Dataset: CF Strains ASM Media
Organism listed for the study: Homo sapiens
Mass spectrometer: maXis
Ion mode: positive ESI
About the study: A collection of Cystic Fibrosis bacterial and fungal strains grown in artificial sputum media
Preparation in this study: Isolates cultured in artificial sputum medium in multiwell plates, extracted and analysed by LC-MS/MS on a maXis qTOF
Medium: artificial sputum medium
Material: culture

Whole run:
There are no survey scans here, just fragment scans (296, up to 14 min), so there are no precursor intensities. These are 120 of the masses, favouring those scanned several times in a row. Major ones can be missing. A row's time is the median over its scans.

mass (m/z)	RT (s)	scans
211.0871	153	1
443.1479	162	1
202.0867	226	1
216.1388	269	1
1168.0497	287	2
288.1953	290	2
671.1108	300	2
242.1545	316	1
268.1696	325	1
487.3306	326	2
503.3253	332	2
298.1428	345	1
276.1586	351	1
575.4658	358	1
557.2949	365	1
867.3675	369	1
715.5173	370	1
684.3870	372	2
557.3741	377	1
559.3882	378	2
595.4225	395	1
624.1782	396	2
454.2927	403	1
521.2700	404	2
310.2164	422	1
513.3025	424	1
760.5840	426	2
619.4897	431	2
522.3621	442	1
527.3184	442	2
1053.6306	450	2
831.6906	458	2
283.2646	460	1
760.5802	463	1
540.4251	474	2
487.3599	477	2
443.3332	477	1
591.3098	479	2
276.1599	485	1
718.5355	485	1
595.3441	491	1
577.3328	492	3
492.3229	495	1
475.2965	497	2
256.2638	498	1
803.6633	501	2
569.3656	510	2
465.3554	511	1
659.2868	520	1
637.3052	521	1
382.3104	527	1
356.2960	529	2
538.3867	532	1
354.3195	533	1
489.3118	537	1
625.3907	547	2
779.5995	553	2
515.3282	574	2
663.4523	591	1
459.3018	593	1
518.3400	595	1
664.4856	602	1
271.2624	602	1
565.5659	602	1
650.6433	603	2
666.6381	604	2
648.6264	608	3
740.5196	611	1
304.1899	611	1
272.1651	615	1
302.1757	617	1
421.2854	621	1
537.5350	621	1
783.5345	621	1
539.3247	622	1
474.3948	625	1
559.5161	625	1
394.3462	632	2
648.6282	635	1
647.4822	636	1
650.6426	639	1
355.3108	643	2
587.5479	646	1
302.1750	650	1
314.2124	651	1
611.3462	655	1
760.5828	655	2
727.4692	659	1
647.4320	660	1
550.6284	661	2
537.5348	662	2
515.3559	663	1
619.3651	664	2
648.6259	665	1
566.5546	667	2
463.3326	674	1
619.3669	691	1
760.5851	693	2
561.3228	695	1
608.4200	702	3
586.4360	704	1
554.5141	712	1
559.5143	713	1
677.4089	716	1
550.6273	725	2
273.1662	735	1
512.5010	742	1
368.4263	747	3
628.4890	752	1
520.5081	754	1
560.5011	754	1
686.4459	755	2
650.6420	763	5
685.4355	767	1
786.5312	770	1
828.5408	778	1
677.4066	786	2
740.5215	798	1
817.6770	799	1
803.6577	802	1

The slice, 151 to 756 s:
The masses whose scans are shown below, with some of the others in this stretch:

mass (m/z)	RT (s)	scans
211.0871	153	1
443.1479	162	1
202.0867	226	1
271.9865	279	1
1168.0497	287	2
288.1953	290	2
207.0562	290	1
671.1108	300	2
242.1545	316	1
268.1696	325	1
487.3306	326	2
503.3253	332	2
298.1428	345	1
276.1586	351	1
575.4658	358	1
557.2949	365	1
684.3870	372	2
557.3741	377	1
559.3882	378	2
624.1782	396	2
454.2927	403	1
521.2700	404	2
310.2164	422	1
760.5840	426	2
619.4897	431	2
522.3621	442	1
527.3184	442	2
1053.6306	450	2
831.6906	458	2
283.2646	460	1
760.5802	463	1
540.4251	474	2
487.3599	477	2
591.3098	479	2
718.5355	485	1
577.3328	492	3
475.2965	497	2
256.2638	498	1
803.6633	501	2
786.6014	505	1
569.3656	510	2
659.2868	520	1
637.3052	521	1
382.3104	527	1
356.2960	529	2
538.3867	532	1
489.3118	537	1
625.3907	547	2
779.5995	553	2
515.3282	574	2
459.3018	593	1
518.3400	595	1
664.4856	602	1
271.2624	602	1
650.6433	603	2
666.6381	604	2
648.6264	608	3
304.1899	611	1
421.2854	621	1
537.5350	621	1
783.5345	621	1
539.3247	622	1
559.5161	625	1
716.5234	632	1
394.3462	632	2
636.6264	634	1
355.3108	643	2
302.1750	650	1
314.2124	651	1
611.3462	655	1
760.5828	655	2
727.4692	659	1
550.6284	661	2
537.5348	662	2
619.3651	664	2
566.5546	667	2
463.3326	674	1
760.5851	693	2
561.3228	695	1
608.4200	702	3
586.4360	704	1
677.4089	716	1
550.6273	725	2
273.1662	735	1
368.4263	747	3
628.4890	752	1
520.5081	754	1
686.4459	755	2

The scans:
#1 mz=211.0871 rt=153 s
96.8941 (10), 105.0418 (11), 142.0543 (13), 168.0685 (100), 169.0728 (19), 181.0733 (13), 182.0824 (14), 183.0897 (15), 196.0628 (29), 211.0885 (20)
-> C13H11N2O+; most likely C13H10N2O as [M+H]+. No structure assigned.
Chance of each structure:
- 16% Pyocyanin, C[n+]1c2ccccc2nc2c([O-])cccc21 as [M+H]+
- 5% C[n+]1c2ccccc2nc2cc(O)ccc21 as [M]+
- 79% not listed

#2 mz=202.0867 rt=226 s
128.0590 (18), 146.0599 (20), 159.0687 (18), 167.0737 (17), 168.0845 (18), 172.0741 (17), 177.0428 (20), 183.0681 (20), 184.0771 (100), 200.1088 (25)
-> Precursor loses H2O to 184.0771. Formula candidates: C12H12NO2+, score 0.96. Top candidate: [M+H]+ of C12H11NO2. Assuming C12H12NO2+: peaks explained: 184.0771 C12H10NO+, 146.0599 C9H8NO+.

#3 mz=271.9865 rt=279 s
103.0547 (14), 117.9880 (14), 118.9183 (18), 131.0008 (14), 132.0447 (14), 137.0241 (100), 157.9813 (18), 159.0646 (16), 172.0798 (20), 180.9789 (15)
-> [M+H]+ of C11H7Cl2NO3; best candidate, uncertain: Pyoluteorin, O=C(c1cc(Cl)c(Cl)[nH]1)c1c(O)cccc1O. Much of the strong signal is not assigned to this ion.

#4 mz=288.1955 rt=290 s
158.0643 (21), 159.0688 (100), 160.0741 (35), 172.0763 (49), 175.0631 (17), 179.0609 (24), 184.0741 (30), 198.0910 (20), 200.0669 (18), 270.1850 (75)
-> Precursor loses H2O to 270.1850. Formula candidates: C18H26NO2+, score 0.84. Top candidate: [M+H]+ of C18H25NO2. Assuming C18H26NO2+: fragments: 270.1850 C18H24NO+, 172.0763 C11H10NO+.

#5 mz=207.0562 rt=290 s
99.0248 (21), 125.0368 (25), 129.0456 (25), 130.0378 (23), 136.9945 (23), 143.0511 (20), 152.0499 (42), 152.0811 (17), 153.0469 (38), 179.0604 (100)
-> Ion formula probably C13H7N2O+. Much of the strong signal is not assigned to this ion.

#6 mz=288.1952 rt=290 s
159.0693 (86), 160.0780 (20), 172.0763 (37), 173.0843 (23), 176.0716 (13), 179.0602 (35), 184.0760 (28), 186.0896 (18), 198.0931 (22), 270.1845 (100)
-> Composition C18H26NO2+; not identified further.
Annotated peaks:
- 270.1845: C18H24NO+ (loss of H2O)
- 176.0716: C10H10NO2+ (loss of C8H16)
- 172.0763: C11H10NO+ (loss of C7H16O)

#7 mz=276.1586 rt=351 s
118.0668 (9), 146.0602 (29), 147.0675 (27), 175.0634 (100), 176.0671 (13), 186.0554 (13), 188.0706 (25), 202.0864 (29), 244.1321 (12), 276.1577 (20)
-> C16H22NO3+; most likely C16H21NO3 as [M+H]+. No structure assigned.
Chance of each structure for C16H21NO3 [M+H]+:
- 8% 3-hydroxy-2-(7-hydroxyheptyl)-1H-quinolin-4-one, OCCCCCCCc1nc2ccccc2c(O)c1O (in silico)
- 3% CCCC(O)CCCc1nc2ccccc2c(O)c1O (in silico)
- 89% not listed
Annotated peaks:
- 276.1577: C16H22NO3+ precursor
- 244.1321: C15H18NO2+ (loss of CH4O)
- 202.0864: C12H12NO2+ (loss of C4H10O)
- 188.0706: C11H10NO2+ (loss of C5H12O)
- 146.0602: C9H8NO+ (loss of C7H14O2)

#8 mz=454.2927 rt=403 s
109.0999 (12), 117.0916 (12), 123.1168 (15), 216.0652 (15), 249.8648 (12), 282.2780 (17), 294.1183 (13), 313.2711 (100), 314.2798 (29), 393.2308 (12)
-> lysophosphatidylethanolamine; LPE 16:0; C21H44NO7P; [M+H]+.
Annotated peaks:
- 282.2780: C18H36NO+ (loss of C3H9O6P)
- 123.1168: C9H15+
- 117.0916: C6H13O2+
- 109.0999: C8H13+

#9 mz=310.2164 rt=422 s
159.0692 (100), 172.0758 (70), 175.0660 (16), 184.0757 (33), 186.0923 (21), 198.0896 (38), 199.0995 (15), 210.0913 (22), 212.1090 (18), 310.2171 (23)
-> Unassigned.

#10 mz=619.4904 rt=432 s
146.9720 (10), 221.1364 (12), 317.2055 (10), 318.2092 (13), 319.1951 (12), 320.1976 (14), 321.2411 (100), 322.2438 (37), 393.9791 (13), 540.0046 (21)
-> Composition C36H68NaO6+; not identified further. This scan alone may not settle the call.

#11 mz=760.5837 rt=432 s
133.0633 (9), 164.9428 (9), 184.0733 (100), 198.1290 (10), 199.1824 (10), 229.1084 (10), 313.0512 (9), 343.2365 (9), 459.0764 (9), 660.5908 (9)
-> Lipid: PC 34:1 (C42H82NO8P, [M+H]+).
Annotated peaks:
- 660.5908: C42H78NO4+
- 229.1084: C11H17O5+
- 198.1290: C14H16N+
- 184.0733: C5H15NO4P+

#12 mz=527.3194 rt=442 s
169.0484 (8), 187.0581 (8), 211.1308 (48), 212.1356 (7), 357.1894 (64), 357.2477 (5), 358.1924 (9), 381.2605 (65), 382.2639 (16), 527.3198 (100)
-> Likely Rha-C10-C10, CCCCCCCC(CC(=O)O)OC(=O)CC(CCCCCCC)OC1OC(C)C(O)C(O)C1O or a close isomer (C26H48O9, [M+Na]+). Class: Fatty Acyls.
Annotated peaks:
- 527.3198: C26H48NaO9+ precursor
- 381.2605: C20H38NaO5+ (loss of C6H10O4)
- 211.1308: C10H20NaO3+
- 187.0581: C6H12NaO5+

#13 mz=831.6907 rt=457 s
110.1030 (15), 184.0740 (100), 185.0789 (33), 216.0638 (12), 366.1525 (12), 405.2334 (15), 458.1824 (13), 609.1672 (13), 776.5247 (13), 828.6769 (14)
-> Ion formula probably C47H96N2O7P+. This scan alone may not settle the call.

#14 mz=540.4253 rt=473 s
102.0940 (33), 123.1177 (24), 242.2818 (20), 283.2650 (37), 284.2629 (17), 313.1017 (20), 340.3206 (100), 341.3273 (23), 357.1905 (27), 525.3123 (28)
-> Ion formula probably C31H58NO6+.

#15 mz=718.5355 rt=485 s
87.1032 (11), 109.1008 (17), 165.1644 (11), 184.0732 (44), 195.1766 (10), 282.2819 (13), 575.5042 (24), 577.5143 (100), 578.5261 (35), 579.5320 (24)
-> Composition C39H77NO8P+; not identified further. Class: Glycerophospholipids.
Annotated peaks:
- 579.5320: C37H71O4+ (loss of C2H6NO4P)
- 578.5261: C33H73NO4P+ (loss of C6H4O4)
- 575.5042: C37H67O4+
- 184.0732: C5H15NO4P+
- 165.1644: C12H21+
- 109.1008: C8H13+

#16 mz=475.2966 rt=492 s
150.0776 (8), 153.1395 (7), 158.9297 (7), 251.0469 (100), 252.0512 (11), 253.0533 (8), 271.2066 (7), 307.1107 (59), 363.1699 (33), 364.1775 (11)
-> [M+H]+ of C28H43O4P; best candidate, uncertain: bis(2,4-ditert-butylphenyl) hydrogen phosphate, CC(C)(C)c1ccc(OP(=O)(O)Oc2ccc(C(C)(C)C)cc2C(C)(C)C)c(C(C)(C)C)c1. Class: Organic phosphoric acids and derivatives.
Chance of each structure for C28H43O4P [M+H]+:
- 65% bis(2,4-ditert-butylphenyl) hydrogen phosphate, CC(C)(C)c1ccc(OP(=O)(O)Oc2ccc(C(C)(C)C)cc2C(C)(C)C)c(C(C)(C)C)c1
- 35% not listed
Annotated peaks:
- 363.1699: C20H28O4P+ (loss of C8H16)
- 307.1107: C16H20O4P+ (loss of C12H24)
- 271.2066: C19H27O+
- 251.0469: C12H12O4P+

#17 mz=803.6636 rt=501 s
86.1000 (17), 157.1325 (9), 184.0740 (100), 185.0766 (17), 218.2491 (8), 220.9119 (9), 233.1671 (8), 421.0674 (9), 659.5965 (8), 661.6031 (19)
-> Ion formula probably C45H92N2O7P+.
Annotated peaks:
- 184.0740: C5H15NO4P+
- 157.1325: C8H17N2O+

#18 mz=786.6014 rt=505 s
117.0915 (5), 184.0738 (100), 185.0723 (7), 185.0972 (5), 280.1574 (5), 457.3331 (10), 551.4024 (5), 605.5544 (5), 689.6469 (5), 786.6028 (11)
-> Level 3: PC 36:2 | C44H84NO8P | [M+H]+.
Annotated peaks:
- 786.6028: C44H85NO8P+ precursor
- 185.0972: C13H13O+
- 184.0738: C5H15NO4P+
- 117.0915: C6H13O2+

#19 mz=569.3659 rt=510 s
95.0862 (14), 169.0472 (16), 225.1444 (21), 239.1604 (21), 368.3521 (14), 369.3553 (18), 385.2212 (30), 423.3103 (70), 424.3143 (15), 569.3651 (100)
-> Ion formula probably C29H54NaO9+.
Annotated peaks:
- 569.3651: C29H54NaO9+ precursor
- 239.1604: C12H24NaO3+
- 225.1444: C11H22NaO3+
- 169.0472: C6H10NaO4+
- 95.0862: C7H11+

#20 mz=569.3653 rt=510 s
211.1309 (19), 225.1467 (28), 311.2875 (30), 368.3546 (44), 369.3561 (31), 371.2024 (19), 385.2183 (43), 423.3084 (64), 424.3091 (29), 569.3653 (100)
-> Precursor loses C6H10O4 to 423.3084.

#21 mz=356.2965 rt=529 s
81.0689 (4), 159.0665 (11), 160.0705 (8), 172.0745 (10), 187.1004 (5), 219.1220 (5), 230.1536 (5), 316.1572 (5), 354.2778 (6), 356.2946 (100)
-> Ion formula probably C24H38NO+. This scan alone may not settle the call.

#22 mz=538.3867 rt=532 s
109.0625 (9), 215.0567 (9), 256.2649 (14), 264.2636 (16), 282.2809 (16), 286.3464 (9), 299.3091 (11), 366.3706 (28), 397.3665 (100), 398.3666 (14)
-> LPE 22:0, C27H56NO7P, [M+H]+; lysophosphatidylethanolamine by its class-specific fragments.
Annotated peaks:
- 397.3665: C25H49O3+ (loss of C2H8NO4P)
- 366.3706: C24H48NO+ (loss of C3H9O6P)
- 282.2809: C18H36NO+
- 256.2649: C16H34NO+

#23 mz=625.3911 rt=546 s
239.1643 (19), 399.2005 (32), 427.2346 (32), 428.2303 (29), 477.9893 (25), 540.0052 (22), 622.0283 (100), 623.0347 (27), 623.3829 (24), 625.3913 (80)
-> Ion formula probably C34H57O10+. This spectrum alone may not be enough to confirm it. Much of the strong signal is not assigned to this ion.

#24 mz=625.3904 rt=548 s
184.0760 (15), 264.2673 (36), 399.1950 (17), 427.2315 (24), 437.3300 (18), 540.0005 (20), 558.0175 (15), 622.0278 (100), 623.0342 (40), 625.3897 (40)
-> Ion formula probably C34H57O10+. This spectrum alone may not be enough to confirm it. Much of the strong signal is not assigned to this ion.

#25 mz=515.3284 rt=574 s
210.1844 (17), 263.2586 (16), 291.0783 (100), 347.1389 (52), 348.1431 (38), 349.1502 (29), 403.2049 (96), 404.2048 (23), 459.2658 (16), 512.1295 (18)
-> Ion formula probably C31H48O4P+. This scan alone may not settle the call.

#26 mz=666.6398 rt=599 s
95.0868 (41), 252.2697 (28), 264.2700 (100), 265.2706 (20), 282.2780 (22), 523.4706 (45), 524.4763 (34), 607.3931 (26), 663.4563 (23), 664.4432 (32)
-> Composition C42H84NO4+; not identified further.

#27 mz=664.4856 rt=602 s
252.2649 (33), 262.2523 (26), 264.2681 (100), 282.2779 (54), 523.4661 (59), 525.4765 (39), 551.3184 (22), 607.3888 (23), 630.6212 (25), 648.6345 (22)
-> Ion formula probably C35H71NO8P+. This scan alone may not settle the call.

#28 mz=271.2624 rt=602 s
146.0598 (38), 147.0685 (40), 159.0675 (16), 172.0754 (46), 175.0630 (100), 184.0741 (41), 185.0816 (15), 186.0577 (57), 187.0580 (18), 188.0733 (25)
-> Not annotated.

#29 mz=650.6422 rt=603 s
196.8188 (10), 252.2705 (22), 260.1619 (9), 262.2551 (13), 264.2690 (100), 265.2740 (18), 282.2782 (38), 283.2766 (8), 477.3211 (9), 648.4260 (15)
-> [M+H]+ of Cer 18:1;O2/24:0, C42H83NO3 (rule-based lipid annotation).
Annotated peaks:
- 282.2782: C18H36NO+
- 264.2690: C18H34N+
- 262.2551: C18H32N+
- 252.2705: C17H34N+

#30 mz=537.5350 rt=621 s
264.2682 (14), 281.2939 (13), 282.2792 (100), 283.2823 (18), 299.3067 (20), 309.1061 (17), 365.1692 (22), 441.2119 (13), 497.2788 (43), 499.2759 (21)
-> Ion formula probably C34H69N2O2+.
Chance of each structure for C34H68N2O2 [M+H]+:
- 29% N-[2-(hexadecanoylamino)ethyl]hexadecanamide, CCCCCCCCCCCCCCCC(=O)NCCNC(=O)CCCCCCCCCCCCCCC
- 71% not listed
Annotated peaks:
- 299.3067: C18H39N2O+
- 282.2792: C18H36NO+
- 281.2939: C18H37N2+
- 264.2682: C18H34N+

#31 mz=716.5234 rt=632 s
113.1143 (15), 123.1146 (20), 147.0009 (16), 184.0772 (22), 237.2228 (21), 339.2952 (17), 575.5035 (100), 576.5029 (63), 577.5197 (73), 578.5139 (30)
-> Ion formula probably C39H75NO8P+. Class: Glycerophospholipids.
Annotated peaks:
- 578.5139: C36H68NO4+ (loss of C3H7O4P)
- 577.5197: C37H69O4+ (loss of C2H6NO4P)
- 575.5035: C37H67O4+ (loss of C2H8NO4P)
- 237.2228: C16H29O+
- 184.0772: C12H10NO+

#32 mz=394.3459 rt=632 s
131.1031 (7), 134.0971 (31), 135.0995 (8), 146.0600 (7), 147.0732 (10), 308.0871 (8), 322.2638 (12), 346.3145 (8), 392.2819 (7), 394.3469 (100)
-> Composition C28H44N+; not identified further. This scan alone may not settle the call.

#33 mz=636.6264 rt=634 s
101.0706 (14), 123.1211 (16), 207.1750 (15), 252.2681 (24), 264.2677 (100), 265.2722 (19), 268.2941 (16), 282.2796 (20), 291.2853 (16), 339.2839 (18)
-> Lipid: Cer 18:1;O2/23:0 (C41H81NO3, [M+H]+).
Annotated peaks:
- 282.2796: C18H36NO+
- 264.2677: C18H34N+
- 252.2681: C17H34N+
- 207.1750: C14H23O+

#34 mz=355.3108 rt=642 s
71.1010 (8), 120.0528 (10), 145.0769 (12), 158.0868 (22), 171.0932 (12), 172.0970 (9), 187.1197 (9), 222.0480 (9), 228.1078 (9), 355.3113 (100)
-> Ion formula probably C24H39N2+.

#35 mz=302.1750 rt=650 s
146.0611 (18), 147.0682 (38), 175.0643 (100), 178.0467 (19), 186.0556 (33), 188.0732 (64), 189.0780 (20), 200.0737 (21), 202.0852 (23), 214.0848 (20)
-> C18H24NO3+; most likely C18H23NO3 as [M+H]+. No structure assigned.
Annotated peaks:
- 214.0848: C13H12NO2+ (loss of C5H12O)
- 202.0852: C12H12NO2+ (loss of C6H12O)
- 186.0556: C11H8NO2+ (loss of C7H16O)
- 146.0611: C9H8NO+ (loss of C9H16O2)

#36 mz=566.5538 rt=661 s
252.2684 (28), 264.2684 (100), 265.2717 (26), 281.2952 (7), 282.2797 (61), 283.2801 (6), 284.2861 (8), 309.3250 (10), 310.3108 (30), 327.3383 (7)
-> ceramide; Cer 18:1;O2/18:0; C36H71NO3; [M+H]+. Double-bond positions are not determined.
Annotated peaks:
- 310.3108: C20H40NO+
- 282.2797: C18H36NO+
- 264.2684: C18H34N+
- 252.2684: C17H34N+

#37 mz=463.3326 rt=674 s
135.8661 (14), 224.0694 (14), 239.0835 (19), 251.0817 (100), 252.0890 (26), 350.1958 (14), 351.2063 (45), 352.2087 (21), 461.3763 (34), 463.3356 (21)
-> Ion formula probably C30H43N2O2+.
Chance of each structure for C30H42N2O2 [M+H]+:
- 13% 1,4-bis(2-ethylhexylamino)anthracene-9,10-dione, CCCCC(CC)CNc1ccc(NCC(CC)CCCC)c2c1C(=O)c1ccccc1C2=O
- 6% 1,4-bis(octylamino)anthracene-9,10-dione, CCCCCCCCNc1ccc(NCCCCCCCC)c2c1C(=O)c1ccccc1C2=O
- 5% 1-(2-ethylhexylamino)-4-(octylamino)anthracene-9,10-dione, CCCCCCCCNc1ccc(NCC(CC)CCCC)c2c1C(=O)c1ccccc1C2=O
- 76% not listed
Annotated peaks:
- 463.3356: C30H43N2O2+ precursor
- 351.2063: C22H27N2O2+ (loss of C8H16)
- 251.0817: C15H11N2O2+
- 239.0835: C14H11N2O2+
- 224.0694: C14H10NO2+

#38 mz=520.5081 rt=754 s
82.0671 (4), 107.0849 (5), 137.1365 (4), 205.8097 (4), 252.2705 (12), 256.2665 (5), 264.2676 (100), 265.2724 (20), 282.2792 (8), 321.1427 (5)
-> Lipid: Cer 18:1;O2/16:0 (C34H67NO3, [M+H-H2O]+).
Annotated peaks:
- 282.2792: C18H36NO+
- 264.2676: C18H34N+
- 252.2705: C17H34N+
- 107.0849: C8H11+

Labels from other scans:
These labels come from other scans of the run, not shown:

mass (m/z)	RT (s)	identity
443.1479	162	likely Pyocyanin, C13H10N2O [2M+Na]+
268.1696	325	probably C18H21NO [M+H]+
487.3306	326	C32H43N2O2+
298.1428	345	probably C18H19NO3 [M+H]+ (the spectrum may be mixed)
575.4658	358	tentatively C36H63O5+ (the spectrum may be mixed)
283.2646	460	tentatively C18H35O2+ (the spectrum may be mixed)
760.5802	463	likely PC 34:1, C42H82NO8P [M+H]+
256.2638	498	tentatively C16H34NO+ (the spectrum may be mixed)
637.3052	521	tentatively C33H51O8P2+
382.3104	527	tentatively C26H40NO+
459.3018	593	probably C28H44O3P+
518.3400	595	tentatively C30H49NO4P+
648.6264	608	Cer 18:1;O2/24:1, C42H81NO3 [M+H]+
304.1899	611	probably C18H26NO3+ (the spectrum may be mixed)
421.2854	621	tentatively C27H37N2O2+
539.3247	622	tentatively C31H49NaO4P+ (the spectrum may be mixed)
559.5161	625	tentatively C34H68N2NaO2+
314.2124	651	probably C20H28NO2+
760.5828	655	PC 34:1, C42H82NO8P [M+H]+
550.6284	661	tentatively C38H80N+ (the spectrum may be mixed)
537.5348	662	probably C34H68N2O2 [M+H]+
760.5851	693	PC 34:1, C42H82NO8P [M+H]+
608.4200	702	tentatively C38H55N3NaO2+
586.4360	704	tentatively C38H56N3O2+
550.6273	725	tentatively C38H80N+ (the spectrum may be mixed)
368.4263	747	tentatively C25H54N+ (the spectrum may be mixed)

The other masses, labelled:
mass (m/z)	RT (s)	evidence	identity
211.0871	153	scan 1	probably C13H10N2O [M+H]+
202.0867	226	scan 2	no label
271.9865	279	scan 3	tentatively Pyoluteorin, C11H7Cl2NO3 [M+H]+ (the spectrum may be mixed)
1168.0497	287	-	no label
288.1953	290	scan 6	C18H26NO2+
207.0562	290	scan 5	tentatively C13H7N2O+ (the spectrum may be mixed)
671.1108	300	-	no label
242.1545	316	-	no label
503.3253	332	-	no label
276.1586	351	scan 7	probably C16H21NO3 [M+H]+
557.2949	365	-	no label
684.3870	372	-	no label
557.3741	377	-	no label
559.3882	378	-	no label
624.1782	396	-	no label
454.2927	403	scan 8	LPE 16:0, C21H44NO7P [M+H]+
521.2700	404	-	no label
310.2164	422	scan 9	no label
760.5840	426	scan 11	PC 34:1, C42H82NO8P [M+H]+
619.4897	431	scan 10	probably C36H68NaO6+
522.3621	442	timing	probably [M+NH4]+ of the molecule that gives 527.3184 (likely Rha-C10-C10 or an isomer)
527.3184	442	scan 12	likely Rha-C10-C10 or an isomer, C26H48O9 [M+Na]+
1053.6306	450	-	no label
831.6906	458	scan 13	tentatively C47H96N2O7P+
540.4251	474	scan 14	tentatively C31H58NO6+
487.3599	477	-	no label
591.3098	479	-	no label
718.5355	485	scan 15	C39H77NO8P+
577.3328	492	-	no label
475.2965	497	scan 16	tentatively bis(2,4-ditert-butylphenyl) hydrogen phosphate, C28H43O4P [M+H]+, usually a lab contaminant
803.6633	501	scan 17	tentatively C45H92N2O7P+
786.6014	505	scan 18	PC 36:2, C44H84NO8P [M+H]+
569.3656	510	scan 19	tentatively C29H54NaO9+
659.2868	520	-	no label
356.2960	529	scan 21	tentatively C24H38NO+
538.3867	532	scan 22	LPE 22:0, C27H56NO7P [M+H]+
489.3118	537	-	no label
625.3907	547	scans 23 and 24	tentatively C34H57O10+ (the spectrum may be mixed)
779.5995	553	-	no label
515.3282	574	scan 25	tentatively C31H48O4P+
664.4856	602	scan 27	tentatively C35H71NO8P+
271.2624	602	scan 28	no label
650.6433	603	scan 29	Cer 18:1;O2/24:0, C42H83NO3 [M+H]+
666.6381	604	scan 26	probably C42H84NO4+
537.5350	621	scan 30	tentatively C34H69N2O2+
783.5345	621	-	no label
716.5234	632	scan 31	tentatively C39H75NO8P+
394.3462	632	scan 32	probably C28H44N+
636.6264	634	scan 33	Cer 18:1;O2/23:0, C41H81NO3 [M+H]+
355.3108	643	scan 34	tentatively C24H39N2+
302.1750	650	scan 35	probably C18H23NO3 [M+H]+
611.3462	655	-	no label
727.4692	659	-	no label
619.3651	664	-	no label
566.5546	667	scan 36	Cer 18:1;O2/18:0, C36H71NO3 [M+H]+
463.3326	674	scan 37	tentatively C30H43N2O2+
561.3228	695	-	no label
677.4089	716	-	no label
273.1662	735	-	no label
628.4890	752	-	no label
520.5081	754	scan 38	Cer 18:1;O2/16:0, C34H67NO3 [M+H-H2O]+
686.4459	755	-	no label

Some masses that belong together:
- At 442 s, 2 masses probably come from one molecule, likely Rha-C10-C10 or an isomer (C26H48O9): 527.3184 [M+Na]+ and 522.3621 [M+NH4]+.